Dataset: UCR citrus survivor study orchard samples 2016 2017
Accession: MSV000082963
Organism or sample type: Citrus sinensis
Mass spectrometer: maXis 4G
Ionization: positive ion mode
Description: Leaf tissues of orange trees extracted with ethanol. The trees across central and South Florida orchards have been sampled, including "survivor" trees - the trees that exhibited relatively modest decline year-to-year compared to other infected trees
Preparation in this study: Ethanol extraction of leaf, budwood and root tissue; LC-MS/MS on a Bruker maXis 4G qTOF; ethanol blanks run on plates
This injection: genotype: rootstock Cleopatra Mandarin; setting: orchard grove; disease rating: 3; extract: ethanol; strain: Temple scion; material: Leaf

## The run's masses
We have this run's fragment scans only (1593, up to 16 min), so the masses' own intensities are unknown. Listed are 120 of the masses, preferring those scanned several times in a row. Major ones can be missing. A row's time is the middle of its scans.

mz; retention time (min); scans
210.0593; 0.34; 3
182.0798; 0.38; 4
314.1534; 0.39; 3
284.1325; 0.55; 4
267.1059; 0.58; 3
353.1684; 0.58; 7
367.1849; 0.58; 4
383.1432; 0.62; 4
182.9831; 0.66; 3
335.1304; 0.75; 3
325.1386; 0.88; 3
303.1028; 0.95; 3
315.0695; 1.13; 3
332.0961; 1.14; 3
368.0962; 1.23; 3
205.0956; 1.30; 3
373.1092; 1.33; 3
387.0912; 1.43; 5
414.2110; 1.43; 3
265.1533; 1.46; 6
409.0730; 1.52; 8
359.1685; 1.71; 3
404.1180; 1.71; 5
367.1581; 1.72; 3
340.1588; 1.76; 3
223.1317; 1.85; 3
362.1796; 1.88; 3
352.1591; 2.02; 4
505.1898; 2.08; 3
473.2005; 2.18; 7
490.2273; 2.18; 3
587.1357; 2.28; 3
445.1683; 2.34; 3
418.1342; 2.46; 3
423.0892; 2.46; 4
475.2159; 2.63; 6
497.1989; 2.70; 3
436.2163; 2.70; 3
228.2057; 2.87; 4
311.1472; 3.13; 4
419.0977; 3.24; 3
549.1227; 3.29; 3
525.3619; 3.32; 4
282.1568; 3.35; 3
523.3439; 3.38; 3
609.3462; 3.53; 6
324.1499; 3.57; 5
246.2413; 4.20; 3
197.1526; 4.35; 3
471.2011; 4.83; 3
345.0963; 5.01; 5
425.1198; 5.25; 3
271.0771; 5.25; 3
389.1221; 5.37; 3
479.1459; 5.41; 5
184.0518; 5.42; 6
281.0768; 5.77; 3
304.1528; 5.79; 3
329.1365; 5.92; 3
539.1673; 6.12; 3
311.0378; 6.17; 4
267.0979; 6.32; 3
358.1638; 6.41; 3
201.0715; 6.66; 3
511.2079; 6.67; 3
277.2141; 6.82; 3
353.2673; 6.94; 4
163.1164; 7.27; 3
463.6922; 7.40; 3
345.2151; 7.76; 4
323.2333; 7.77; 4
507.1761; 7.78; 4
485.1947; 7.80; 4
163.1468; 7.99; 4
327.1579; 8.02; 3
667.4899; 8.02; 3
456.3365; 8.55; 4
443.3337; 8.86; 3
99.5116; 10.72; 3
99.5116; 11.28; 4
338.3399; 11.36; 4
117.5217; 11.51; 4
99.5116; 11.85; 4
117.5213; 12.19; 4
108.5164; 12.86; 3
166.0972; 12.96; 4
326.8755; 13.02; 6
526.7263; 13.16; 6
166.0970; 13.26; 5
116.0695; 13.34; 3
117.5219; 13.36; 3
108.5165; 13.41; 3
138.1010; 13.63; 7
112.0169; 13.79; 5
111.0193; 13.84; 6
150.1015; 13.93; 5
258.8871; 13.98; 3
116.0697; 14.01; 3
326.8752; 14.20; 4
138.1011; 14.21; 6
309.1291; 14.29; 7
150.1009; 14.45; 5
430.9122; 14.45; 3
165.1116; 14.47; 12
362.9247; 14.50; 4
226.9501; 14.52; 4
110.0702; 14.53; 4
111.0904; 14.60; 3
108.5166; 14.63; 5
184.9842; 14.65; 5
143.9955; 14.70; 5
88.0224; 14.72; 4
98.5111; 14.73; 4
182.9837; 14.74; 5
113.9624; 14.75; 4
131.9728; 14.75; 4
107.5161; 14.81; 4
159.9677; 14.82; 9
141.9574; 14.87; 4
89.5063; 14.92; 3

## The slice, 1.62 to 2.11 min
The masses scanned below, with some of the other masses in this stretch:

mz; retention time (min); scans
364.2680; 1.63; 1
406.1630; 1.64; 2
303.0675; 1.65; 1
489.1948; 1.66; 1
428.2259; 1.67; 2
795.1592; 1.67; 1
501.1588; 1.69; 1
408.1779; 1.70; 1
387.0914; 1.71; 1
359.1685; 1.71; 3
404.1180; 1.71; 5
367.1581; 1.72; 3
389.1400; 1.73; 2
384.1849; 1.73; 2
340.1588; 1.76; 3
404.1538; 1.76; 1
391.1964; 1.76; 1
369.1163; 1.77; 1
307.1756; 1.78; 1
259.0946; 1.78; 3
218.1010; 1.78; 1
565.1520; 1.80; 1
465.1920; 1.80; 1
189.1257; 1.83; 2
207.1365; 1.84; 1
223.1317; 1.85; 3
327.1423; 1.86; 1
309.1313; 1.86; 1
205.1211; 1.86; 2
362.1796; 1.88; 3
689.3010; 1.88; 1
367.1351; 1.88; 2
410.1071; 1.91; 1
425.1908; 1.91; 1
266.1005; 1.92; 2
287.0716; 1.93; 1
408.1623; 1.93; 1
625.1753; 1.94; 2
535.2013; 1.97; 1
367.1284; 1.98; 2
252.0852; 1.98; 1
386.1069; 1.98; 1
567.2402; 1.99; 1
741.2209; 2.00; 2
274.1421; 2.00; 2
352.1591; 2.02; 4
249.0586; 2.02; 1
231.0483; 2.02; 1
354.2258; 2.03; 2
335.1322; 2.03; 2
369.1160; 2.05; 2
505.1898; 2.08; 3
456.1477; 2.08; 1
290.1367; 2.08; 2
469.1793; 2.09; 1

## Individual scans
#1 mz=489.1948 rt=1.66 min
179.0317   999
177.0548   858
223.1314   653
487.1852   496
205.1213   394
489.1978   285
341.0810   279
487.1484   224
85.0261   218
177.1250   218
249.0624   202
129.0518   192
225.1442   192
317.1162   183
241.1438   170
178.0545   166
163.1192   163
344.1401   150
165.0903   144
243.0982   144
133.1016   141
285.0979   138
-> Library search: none. Formula candidates: C23H29N4O8+ 0.09. Losses from the precursor: C12H20O10 to 165.0903. Small ions: 133.1016 C10H13+.

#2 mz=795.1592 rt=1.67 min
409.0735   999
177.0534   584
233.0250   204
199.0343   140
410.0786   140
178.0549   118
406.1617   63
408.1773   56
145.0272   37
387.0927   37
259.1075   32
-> The ion is C32H36NaO22+.

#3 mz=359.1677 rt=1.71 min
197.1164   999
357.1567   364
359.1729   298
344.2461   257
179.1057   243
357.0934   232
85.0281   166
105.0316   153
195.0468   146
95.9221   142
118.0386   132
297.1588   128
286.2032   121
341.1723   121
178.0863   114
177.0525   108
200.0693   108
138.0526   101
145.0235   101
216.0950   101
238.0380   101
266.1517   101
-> Ion formula probably C17H27O8+. This scan alone may not settle the call.

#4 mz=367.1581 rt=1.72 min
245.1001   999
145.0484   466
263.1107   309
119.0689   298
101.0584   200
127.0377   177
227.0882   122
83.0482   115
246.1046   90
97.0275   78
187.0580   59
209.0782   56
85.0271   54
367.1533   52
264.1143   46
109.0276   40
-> Likely formula C15H26O10 ([M+H]+, ion C15H27O10+).
Assigned peaks:
- 83.0482 = C5H7O+
- 85.0271 = C4H5O2+
- 97.0275 = C5H5O2+
- 101.0584 = C5H9O2+
- 119.0689 = C5H11O3+
- 127.0377 = C6H7O3+
- 145.0484 = C6H9O4+
- 245.1001 = C11H17O6+ loss of C4H10O4
- 263.1107 = C11H19O7+ loss of C4H8O3

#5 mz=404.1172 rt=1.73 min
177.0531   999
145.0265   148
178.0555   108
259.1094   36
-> Likely O-Feruloylgalactaric acid, COc1cc(C=CC(=O)OC(C(=O)O)C(O)C(O)C(O)C(=O)O)ccc1O or a close isomer (C16H18O11, [M+NH4]+). Another ion of the same compound would help confirm this.
Assigned peaks:
- 177.0531 = C10H9O3+

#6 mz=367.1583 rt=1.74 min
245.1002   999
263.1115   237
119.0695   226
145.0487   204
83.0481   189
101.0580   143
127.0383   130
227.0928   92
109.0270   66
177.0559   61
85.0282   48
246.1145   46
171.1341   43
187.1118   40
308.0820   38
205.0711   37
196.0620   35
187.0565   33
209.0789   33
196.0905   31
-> Likely formula C15H26O10 ([M+H]+, ion C15H27O10+). Class: Saccharolipids.
Assigned peaks:
- 83.0481 = C5H7O+
- 85.0282 = C4H5O2+
- 109.0270 = C6H5O2+
- 119.0695 = C5H11O3+
- 127.0383 = C6H7O3+
- 145.0487 = C6H9O4+
- 177.0559 = C10H9O3+
- 245.1002 = C11H17O6+ loss of C4H10O4
- 263.1115 = C11H19O7+ loss of C4H8O3

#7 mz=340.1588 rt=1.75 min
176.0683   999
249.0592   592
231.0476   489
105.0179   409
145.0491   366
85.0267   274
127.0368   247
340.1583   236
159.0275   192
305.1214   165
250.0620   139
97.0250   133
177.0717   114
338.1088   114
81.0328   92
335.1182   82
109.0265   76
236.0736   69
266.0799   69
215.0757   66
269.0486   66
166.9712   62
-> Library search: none. Formula: undetermined. Losses from the precursor: H2O + NH3 to 305.1214. Small ions: 105.0179 C3H5O4+.

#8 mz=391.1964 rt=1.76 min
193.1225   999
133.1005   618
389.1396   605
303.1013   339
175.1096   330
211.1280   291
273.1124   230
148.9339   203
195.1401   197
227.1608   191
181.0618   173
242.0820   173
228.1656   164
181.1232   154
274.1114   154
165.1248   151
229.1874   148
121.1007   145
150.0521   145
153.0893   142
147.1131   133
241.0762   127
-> Ion formula probably C18H31O9+. Much of the strong signal is not assigned to this ion.

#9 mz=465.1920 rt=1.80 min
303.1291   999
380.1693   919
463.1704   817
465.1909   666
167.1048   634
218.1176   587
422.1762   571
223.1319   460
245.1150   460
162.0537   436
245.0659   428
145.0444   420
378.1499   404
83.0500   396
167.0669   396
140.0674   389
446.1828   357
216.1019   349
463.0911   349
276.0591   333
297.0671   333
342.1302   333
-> Ion formula probably C18H34NaO12+. This scan alone may not settle the call.

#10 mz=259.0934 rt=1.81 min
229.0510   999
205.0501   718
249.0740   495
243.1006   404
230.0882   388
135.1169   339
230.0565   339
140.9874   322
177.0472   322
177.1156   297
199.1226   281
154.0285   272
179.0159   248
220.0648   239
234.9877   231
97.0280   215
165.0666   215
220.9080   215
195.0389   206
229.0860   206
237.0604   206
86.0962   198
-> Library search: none. Formula: undetermined. Small ions: 135.1169 C10H15+, 86.0962 C5H12N+. Commonly read as 86.0962 (leucine or isoleucine immonium), though other structures fit.

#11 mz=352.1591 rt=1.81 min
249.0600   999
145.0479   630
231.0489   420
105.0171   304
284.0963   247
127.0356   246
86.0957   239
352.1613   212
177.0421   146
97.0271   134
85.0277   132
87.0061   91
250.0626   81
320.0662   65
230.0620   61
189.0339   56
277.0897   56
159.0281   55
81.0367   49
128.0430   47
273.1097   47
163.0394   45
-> The ion is C14H26NO9+.
Assigned peaks:
- 85.0277 = C4H5O2+
- 97.0271 = C5H5O2+
- 105.0171 = C3H5O4+
- 159.0281 = C6H7O5+ loss of C8H19NO4
- 163.0394 = C9H7O3+
- 249.0600 = C9H13O8+ loss of C5H13NO
- 277.0897 = C11H17O8+ loss of C3H9NO
- 284.0963 = C9H18NO9+ loss of C5H8
- 352.1613 = C14H26NO9+ (precursor)

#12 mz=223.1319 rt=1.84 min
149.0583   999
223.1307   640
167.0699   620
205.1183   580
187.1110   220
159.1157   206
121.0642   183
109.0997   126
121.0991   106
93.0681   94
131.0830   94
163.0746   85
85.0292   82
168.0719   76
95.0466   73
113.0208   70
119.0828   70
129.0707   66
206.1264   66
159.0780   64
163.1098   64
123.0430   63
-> The ion is C13H19O3+.
Assigned peaks:
- 85.0292 = C4H5O2+ loss of C9H14O
- 109.0997 = C8H13+ loss of C5H6O3
- 121.0642 = C8H9O+ loss of C5H10O2
- 123.0430 = C7H7O2+ loss of C6H12O
- 129.0707 = C10H9+
- 149.0583 = C9H9O2+ loss of C4H10O
- 159.1157 = C12H15+ loss of CH2O2 + H2O
- 163.0746 = C10H11O2+ loss of C3H8O
- 167.0699 = C9H11O3+ loss of C4H8
- 187.1110 = C13H15O+ loss of 2 H2O
- 223.1307 = C13H19O3+ (precursor)

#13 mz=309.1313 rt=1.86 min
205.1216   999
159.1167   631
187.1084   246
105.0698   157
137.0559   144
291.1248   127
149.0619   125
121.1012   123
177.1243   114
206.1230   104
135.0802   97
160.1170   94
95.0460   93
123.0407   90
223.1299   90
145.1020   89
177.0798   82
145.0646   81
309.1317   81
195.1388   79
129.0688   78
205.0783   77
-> The ion is C16H21O6+.
Assigned peaks:
- 105.0698 = C8H9+
- 121.1012 = C9H13+ loss of C7H8O6
- 129.0688 = C10H9+ loss of C6H12O6
- 135.0802 = C9H11O+ loss of C7H10O5
- 145.0646 = C10H9O+ loss of C6H12O5
- 145.1020 = C11H13+ loss of C5H8O6
- 159.1167 = C12H15+ loss of C4H6O6
- 195.1388 = C12H19O2+ loss of C4H2O4
- 205.1216 = C13H17O2+ loss of C3H4O4
- 291.1248 = C16H19O5+ loss of H2O
- 309.1317 = C16H21O6+ (precursor)

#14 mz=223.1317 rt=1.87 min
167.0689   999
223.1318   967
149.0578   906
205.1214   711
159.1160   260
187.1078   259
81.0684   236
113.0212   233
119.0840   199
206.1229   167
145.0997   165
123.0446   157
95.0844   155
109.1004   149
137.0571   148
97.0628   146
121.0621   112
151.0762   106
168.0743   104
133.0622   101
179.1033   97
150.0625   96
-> The ion is C13H19O3+.
Assigned peaks:
- 81.0684 = C6H9+ loss of C7H10O3
- 95.0844 = C7H11+ loss of C6H8O3
- 109.1004 = C8H13+ loss of C5H6O3
- 119.0840 = C9H11+ loss of C4H8O3
- 123.0446 = C7H7O2+ loss of C6H12O
- 145.0997 = C11H13+ loss of C2H6O3
- 151.0762 = C9H11O2+ loss of C4H8O
- 159.1160 = C12H15+ loss of CH2O2 + H2O
- 167.0689 = C9H11O3+ loss of C4H8
- 205.1214 = C13H17O2+ loss of H2O
- 223.1318 = C13H19O3+ (precursor)

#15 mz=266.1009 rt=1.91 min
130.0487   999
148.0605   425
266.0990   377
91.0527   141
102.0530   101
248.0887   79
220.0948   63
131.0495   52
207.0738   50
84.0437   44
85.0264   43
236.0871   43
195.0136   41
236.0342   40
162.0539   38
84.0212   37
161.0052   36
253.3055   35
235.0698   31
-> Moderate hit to N-Phenylacetylglutamic acid, O=C(O)CCC(NC(=O)Cc1ccccc1)C(=O)O; C13H15NO5 as [M+H]+. The formula is firmer than the structure.
Assigned peaks:
- 84.0437 = C4H6NO+ loss of C9H10O4
- 91.0527 = C7H7+ loss of C6H9NO5
- 130.0487 = C5H8NO3+ loss of C8H8O2
- 148.0605 = C5H10NO4+ loss of C8H6O
- 220.0948 = C12H14NO3+ loss of CH2O2
- 266.0990 = C13H16NO5+ (precursor)

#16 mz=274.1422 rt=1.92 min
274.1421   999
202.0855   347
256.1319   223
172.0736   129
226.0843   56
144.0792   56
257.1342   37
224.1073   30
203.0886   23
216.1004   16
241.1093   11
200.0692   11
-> Likely formula C16H19NO3 ([M+H]+, ion C16H20NO3+).
Assigned peaks:
- 144.0792 = C10H10N+ loss of C6H10O3
- 202.0855 = C12H12NO2+ loss of C4H8O
- 216.1004 = C13H14NO2+ loss of C3H6O
- 224.1073 = C15H14NO+
- 226.0843 = C14H12NO2+
- 256.1319 = C16H18NO2+ loss of H2O
- 274.1421 = C16H20NO3+ (precursor)
Chance of each structure:
- 0.14 COc1c(CC2OC2(C)C)c(=O)n(C)c2ccccc12 as [M+H]+
- 0.11 Edulinine, COc1c(CC(O)C(C)(C)O)c(=O)n(C)c2ccccc12 as [M+H-H2O]+
- 0.11 Orijanone, COc1c(CC(=O)C(C)C)c(=O)n(C)c2ccccc12 as [M+H]+
- 0.06 COc1c2c(nc3c(C)cccc13)OC(C(C)(C)O)C2 as [M+H]+ (in silico)
- 0.58 something else

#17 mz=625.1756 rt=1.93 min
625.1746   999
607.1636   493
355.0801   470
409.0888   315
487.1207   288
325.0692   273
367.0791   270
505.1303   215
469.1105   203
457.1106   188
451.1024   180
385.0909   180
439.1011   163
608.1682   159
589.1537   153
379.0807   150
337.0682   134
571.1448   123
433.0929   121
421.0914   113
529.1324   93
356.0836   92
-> The ion is C28H33O16+.
Assigned peaks:
- 325.0692 = C18H13O6+
- 337.0682 = C19H13O6+
- 355.0801 = C19H15O7+
- 367.0791 = C20H15O7+
- 385.0909 = C20H17O8+
- 457.1106 = C23H21O10+ loss of C5H12O6
- 487.1207 = C24H23O11+ loss of C4H10O5
- 505.1303 = C24H25O12+ loss of C4H8O4
- 529.1324 = C26H25O12+
- 571.1448 = C28H27O13+ loss of 3 H2O
- 589.1537 = C28H29O14+ loss of 2 H2O
- 607.1636 = C28H31O15+ loss of H2O
- 625.1746 = C28H33O16+ (precursor)

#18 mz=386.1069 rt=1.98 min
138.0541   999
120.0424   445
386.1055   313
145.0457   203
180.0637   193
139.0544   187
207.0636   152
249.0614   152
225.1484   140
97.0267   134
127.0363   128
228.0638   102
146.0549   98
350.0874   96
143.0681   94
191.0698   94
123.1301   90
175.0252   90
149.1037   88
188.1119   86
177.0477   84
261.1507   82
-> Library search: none. Formula: undetermined.

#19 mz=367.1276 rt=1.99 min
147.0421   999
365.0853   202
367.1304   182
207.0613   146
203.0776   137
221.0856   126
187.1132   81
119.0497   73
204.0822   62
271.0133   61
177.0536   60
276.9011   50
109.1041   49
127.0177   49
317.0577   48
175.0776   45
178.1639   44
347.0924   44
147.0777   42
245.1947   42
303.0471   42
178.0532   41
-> The ion is C20H19N2O5+. This scan alone may not settle the call. Much of the strong signal is not assigned to this ion.

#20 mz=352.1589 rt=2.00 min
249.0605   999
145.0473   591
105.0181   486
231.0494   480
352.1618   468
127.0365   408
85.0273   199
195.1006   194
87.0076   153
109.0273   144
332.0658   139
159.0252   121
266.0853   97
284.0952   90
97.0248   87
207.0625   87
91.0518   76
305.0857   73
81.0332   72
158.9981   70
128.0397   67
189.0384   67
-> Likely formula C14H22O9 ([M+NH4]+, ion C14H26NO9+).
Assigned peaks:
- 81.0332 = C5H5O+
- 85.0273 = C4H5O2+
- 87.0076 = C3H3O3+
- 105.0181 = C3H5O4+
- 109.0273 = C6H5O2+
- 189.0384 = C7H9O6+ loss of C7H17NO3
- 195.1006 = C11H15O3+
- 249.0605 = C9H13O8+ loss of C5H13NO
- 266.0853 = C9H16NO8+ loss of C5H10O
- 284.0952 = C9H18NO9+ loss of C5H8
- 352.1618 = C14H26NO9+ (precursor)
Chance of each structure for C14H22O9 [M+NH4]+:
- 0.08 CC(C)=CCOC1OC(COC(=O)CC(=O)O)C(O)C(O)C1O (in silico)
- 0.03 C=CC(C)(C)OC1OC(COC(=O)CC(=O)O)C(O)C(O)C1O (in silico)
- 0.89 something else

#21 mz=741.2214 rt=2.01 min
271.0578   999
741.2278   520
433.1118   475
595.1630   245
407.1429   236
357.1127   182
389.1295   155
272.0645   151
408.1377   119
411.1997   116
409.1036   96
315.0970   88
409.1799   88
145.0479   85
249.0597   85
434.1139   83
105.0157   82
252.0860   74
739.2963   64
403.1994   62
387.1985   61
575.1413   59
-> Likely formula C33H40O19 ([M+H]+, ion C33H41O19+).
Assigned peaks:
- 249.0597 = C9H13O8+
- 271.0578 = C15H11O5+
- 357.1127 = C23H17O4+
- 387.1985 = C19H31O8+
- 407.1429 = C31H19O+
- 411.1997 = C21H31O8+
- 433.1118 = C21H21O10+
- 595.1630 = C27H31O15+ loss of C6H10O4
- 741.2278 = C33H41O19+ (precursor)
Chance of each structure for C33H40O19 [M+H]+:
- 0.05 CC1OC(OC2C(Oc3cc(O)c4c(=O)cc(-c5ccc(OC6OC(CO)C(O)C(O)C6O)cc5)oc4c3)OC(CO)C(O)C2O)C(O)C(O)C1O
- 0.04 Apigenin 7-O-(2G-rhamnosyl)gentiobioside, CC1OC(OC2C(Oc3cc(O)c4c(=O)cc(-c5ccc(O)cc5)oc4c3)OC(COC3OC(CO)C(O)C(O)C3O)C(O)C2O)C(O)C(O)C1O
- 0.04 CC1OC(OC2C(OC3C(CO)OC(Oc4cc(O)c5c(=O)c(-c6ccc(O)cc6)coc5c4)C(O)C3O)OC(CO)C(O)C2O)C(O)C(O)C1O
- 0.87 something else

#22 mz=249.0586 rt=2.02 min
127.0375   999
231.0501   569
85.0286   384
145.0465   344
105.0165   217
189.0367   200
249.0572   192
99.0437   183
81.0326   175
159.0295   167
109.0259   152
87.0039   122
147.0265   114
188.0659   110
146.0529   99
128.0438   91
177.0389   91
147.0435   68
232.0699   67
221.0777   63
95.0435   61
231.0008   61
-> The ion is C9H13O8+. This scan alone may not settle the call.
Assigned peaks:
- 81.0326 = C5H5O+ loss of C4H8O7
- 85.0286 = C4H5O2+ loss of C5H8O6
- 99.0437 = C5H7O2+ loss of C4H6O6
- 127.0375 = C6H7O3+ loss of C3H6O5
- 159.0295 = C6H7O5+ loss of C3H6O3
- 177.0389 = C6H9O6+ loss of C3H4O2
- 231.0501 = C9H11O7+ loss of H2O
- 249.0572 = C9H13O8+ (precursor)

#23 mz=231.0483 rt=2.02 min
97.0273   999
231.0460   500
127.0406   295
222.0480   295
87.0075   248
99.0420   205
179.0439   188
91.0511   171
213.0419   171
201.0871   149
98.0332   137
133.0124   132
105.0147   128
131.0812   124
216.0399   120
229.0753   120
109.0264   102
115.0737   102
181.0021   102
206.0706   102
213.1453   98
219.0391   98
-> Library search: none. Formula: undetermined. Small ions: 87.0075 C3H3O3+.

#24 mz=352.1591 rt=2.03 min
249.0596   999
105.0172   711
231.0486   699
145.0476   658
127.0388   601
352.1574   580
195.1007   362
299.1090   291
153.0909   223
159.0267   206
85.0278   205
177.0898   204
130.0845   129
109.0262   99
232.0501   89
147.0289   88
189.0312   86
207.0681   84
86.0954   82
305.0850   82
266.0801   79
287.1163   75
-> Likely formula C14H22O9 ([M+NH4]+, ion C14H26NO9+).
Assigned peaks:
- 85.0278 = C4H5O2+
- 105.0172 = C3H5O4+
- 127.0388 = C6H7O3+
- 147.0289 = C5H7O5+
- 153.0909 = C9H13O2+ loss of C5H13NO7
- 177.0898 = C11H13O2+
- 195.1007 = C11H15O3+
- 249.0596 = C9H13O8+ loss of C5H13NO
- 352.1574 = C14H26NO9+ (precursor)
Chance of each structure for C14H22O9 [M+NH4]+:
- 0.08 CC(C)=CCOC1OC(COC(=O)CC(=O)O)C(O)C(O)C1O (in silico)
- 0.03 C=CC(C)(C)OC1OC(COC(=O)CC(=O)O)C(O)C(O)C1O (in silico)
- 0.89 something else

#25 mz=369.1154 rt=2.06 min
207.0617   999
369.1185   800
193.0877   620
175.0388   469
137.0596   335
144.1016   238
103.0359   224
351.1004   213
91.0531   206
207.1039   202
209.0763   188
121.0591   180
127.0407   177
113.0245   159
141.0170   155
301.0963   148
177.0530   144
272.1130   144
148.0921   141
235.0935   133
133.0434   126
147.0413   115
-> Ion formula probably C17H21O9+. This scan alone may not settle the call.

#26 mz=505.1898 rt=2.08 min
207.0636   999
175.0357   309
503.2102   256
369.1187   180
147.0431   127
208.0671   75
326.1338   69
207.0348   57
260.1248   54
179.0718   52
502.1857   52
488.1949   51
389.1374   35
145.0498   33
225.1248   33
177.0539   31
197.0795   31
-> Likely formula C22H32O13 ([M+H]+, ion C22H33O13+).
Assigned peaks:
- 147.0431 = C9H7O2+
- 207.0636 = C11H11O4+
- 369.1187 = C17H21O9+ loss of C5H12O4
Chance of each structure for C22H32O13 [M+H]+:
- 0.25 COc1cc(C=CC(=O)OCC2OC(OCC(O)C(C)(O)CO)C(O)C(O)C2O)cc(OC)c1O
- 0.10 COc1cc(C=CC(=O)OCC2OC(OCC(C)(O)C(O)CO)C(O)C(O)C2O)cc(OC)c1O
- 0.65 something else

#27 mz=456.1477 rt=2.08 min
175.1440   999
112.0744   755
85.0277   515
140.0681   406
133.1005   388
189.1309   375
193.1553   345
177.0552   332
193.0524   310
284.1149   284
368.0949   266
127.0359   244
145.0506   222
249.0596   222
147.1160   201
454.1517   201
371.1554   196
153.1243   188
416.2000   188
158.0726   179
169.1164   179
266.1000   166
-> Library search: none. Formula candidates: C18H27NNaO11+ 0.17.

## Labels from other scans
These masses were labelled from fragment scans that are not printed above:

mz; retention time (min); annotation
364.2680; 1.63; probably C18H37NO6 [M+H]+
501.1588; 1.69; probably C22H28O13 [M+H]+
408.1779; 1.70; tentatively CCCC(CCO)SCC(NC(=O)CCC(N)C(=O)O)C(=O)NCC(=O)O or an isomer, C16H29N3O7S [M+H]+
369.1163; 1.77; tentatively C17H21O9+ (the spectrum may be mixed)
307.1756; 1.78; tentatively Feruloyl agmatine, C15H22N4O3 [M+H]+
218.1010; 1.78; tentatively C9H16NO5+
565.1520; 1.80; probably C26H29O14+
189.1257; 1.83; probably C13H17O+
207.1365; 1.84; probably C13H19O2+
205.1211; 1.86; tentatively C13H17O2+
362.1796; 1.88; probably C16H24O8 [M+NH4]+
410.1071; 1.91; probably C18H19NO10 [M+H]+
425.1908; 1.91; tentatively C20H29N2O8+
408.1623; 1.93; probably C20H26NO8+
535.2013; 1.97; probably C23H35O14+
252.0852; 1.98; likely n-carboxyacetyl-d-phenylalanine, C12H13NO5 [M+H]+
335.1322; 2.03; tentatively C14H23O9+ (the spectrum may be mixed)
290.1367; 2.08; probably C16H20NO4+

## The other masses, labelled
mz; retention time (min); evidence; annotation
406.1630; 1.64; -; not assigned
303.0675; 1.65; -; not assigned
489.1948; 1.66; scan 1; not assigned
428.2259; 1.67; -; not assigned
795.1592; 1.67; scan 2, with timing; probably [2M+Na]+ of the molecule that gives 404.1180 (likely O-Feruloylgalactaric acid or an isomer)
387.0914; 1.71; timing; probably [M+H]+ of the molecule that gives 404.1180 (likely O-Feruloylgalactaric acid or an isomer)
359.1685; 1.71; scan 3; tentatively C17H27O8+
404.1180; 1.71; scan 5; likely O-Feruloylgalactaric acid or an isomer, C16H18O11 [M+NH4]+
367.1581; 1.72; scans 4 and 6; probably C15H26O10 [M+H]+
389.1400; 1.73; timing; probably [M+Na]+ of the molecule that gives 367.1581 (C15H26O10)
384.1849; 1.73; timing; probably [M+NH4]+ of the molecule that gives 367.1581 (C15H26O10)
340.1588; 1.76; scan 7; not assigned
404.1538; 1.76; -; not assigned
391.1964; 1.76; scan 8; tentatively C18H31O9+ (the spectrum may be mixed)
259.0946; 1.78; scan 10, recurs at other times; not assigned (perhaps background, or a peak's tail)
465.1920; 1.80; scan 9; tentatively C18H34NaO12+
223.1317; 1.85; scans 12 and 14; C13H19O3+
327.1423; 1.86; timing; probably [M+H-H2O]+ of the molecule that gives 362.1796 (C16H24O8)
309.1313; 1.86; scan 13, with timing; probably [M+H-2H2O]+ of the molecule that gives 362.1796 (C16H24O8)
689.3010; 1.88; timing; probably [2M+H]+ of the molecule that gives 362.1796 (C16H24O8)
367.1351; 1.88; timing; probably [M+Na]+ of the molecule that gives 362.1796 (C16H24O8)
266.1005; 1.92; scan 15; tentatively N-Phenylacetylglutamic acid or an isomer, C13H15NO5 [M+H]+
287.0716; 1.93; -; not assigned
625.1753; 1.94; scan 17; C28H33O16+
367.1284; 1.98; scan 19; probably C20H19N2O5+ (the spectrum may be mixed)
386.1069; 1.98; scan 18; not assigned
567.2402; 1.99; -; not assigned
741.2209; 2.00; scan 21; probably C33H40O19 [M+H]+
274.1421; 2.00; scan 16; probably C16H19NO3 [M+H]+
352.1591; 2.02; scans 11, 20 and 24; probably C14H22O9 [M+NH4]+
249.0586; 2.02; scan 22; probably C9H13O8+
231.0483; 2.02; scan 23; not assigned
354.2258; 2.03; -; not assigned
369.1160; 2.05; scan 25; tentatively C17H21O9+
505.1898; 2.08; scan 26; probably C22H32O13 [M+H]+
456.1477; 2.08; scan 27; not assigned
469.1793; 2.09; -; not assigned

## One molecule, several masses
- At 1.71 min, 3 masses probably come from one molecule, likely O-Feruloylgalactaric acid or an isomer (C16H18O11): 404.1180 [M+NH4]+, 387.0914 [M+H]+ and 795.1592 [2M+Na]+.
- At 1.72 min, 3 masses probably come from one molecule, C15H26O10: 367.1581 [M+H]+, 389.1400 [M+Na]+ and 384.1849 [M+NH4]+.
- At 1.88 min, 5 masses probably come from one molecule, C16H24O8: 362.1796 [M+NH4]+, 367.1351 [M+Na]+, 327.1423 [M+H-H2O]+, 309.1313 [M+H-2H2O]+ and 689.3010 [2M+H]+.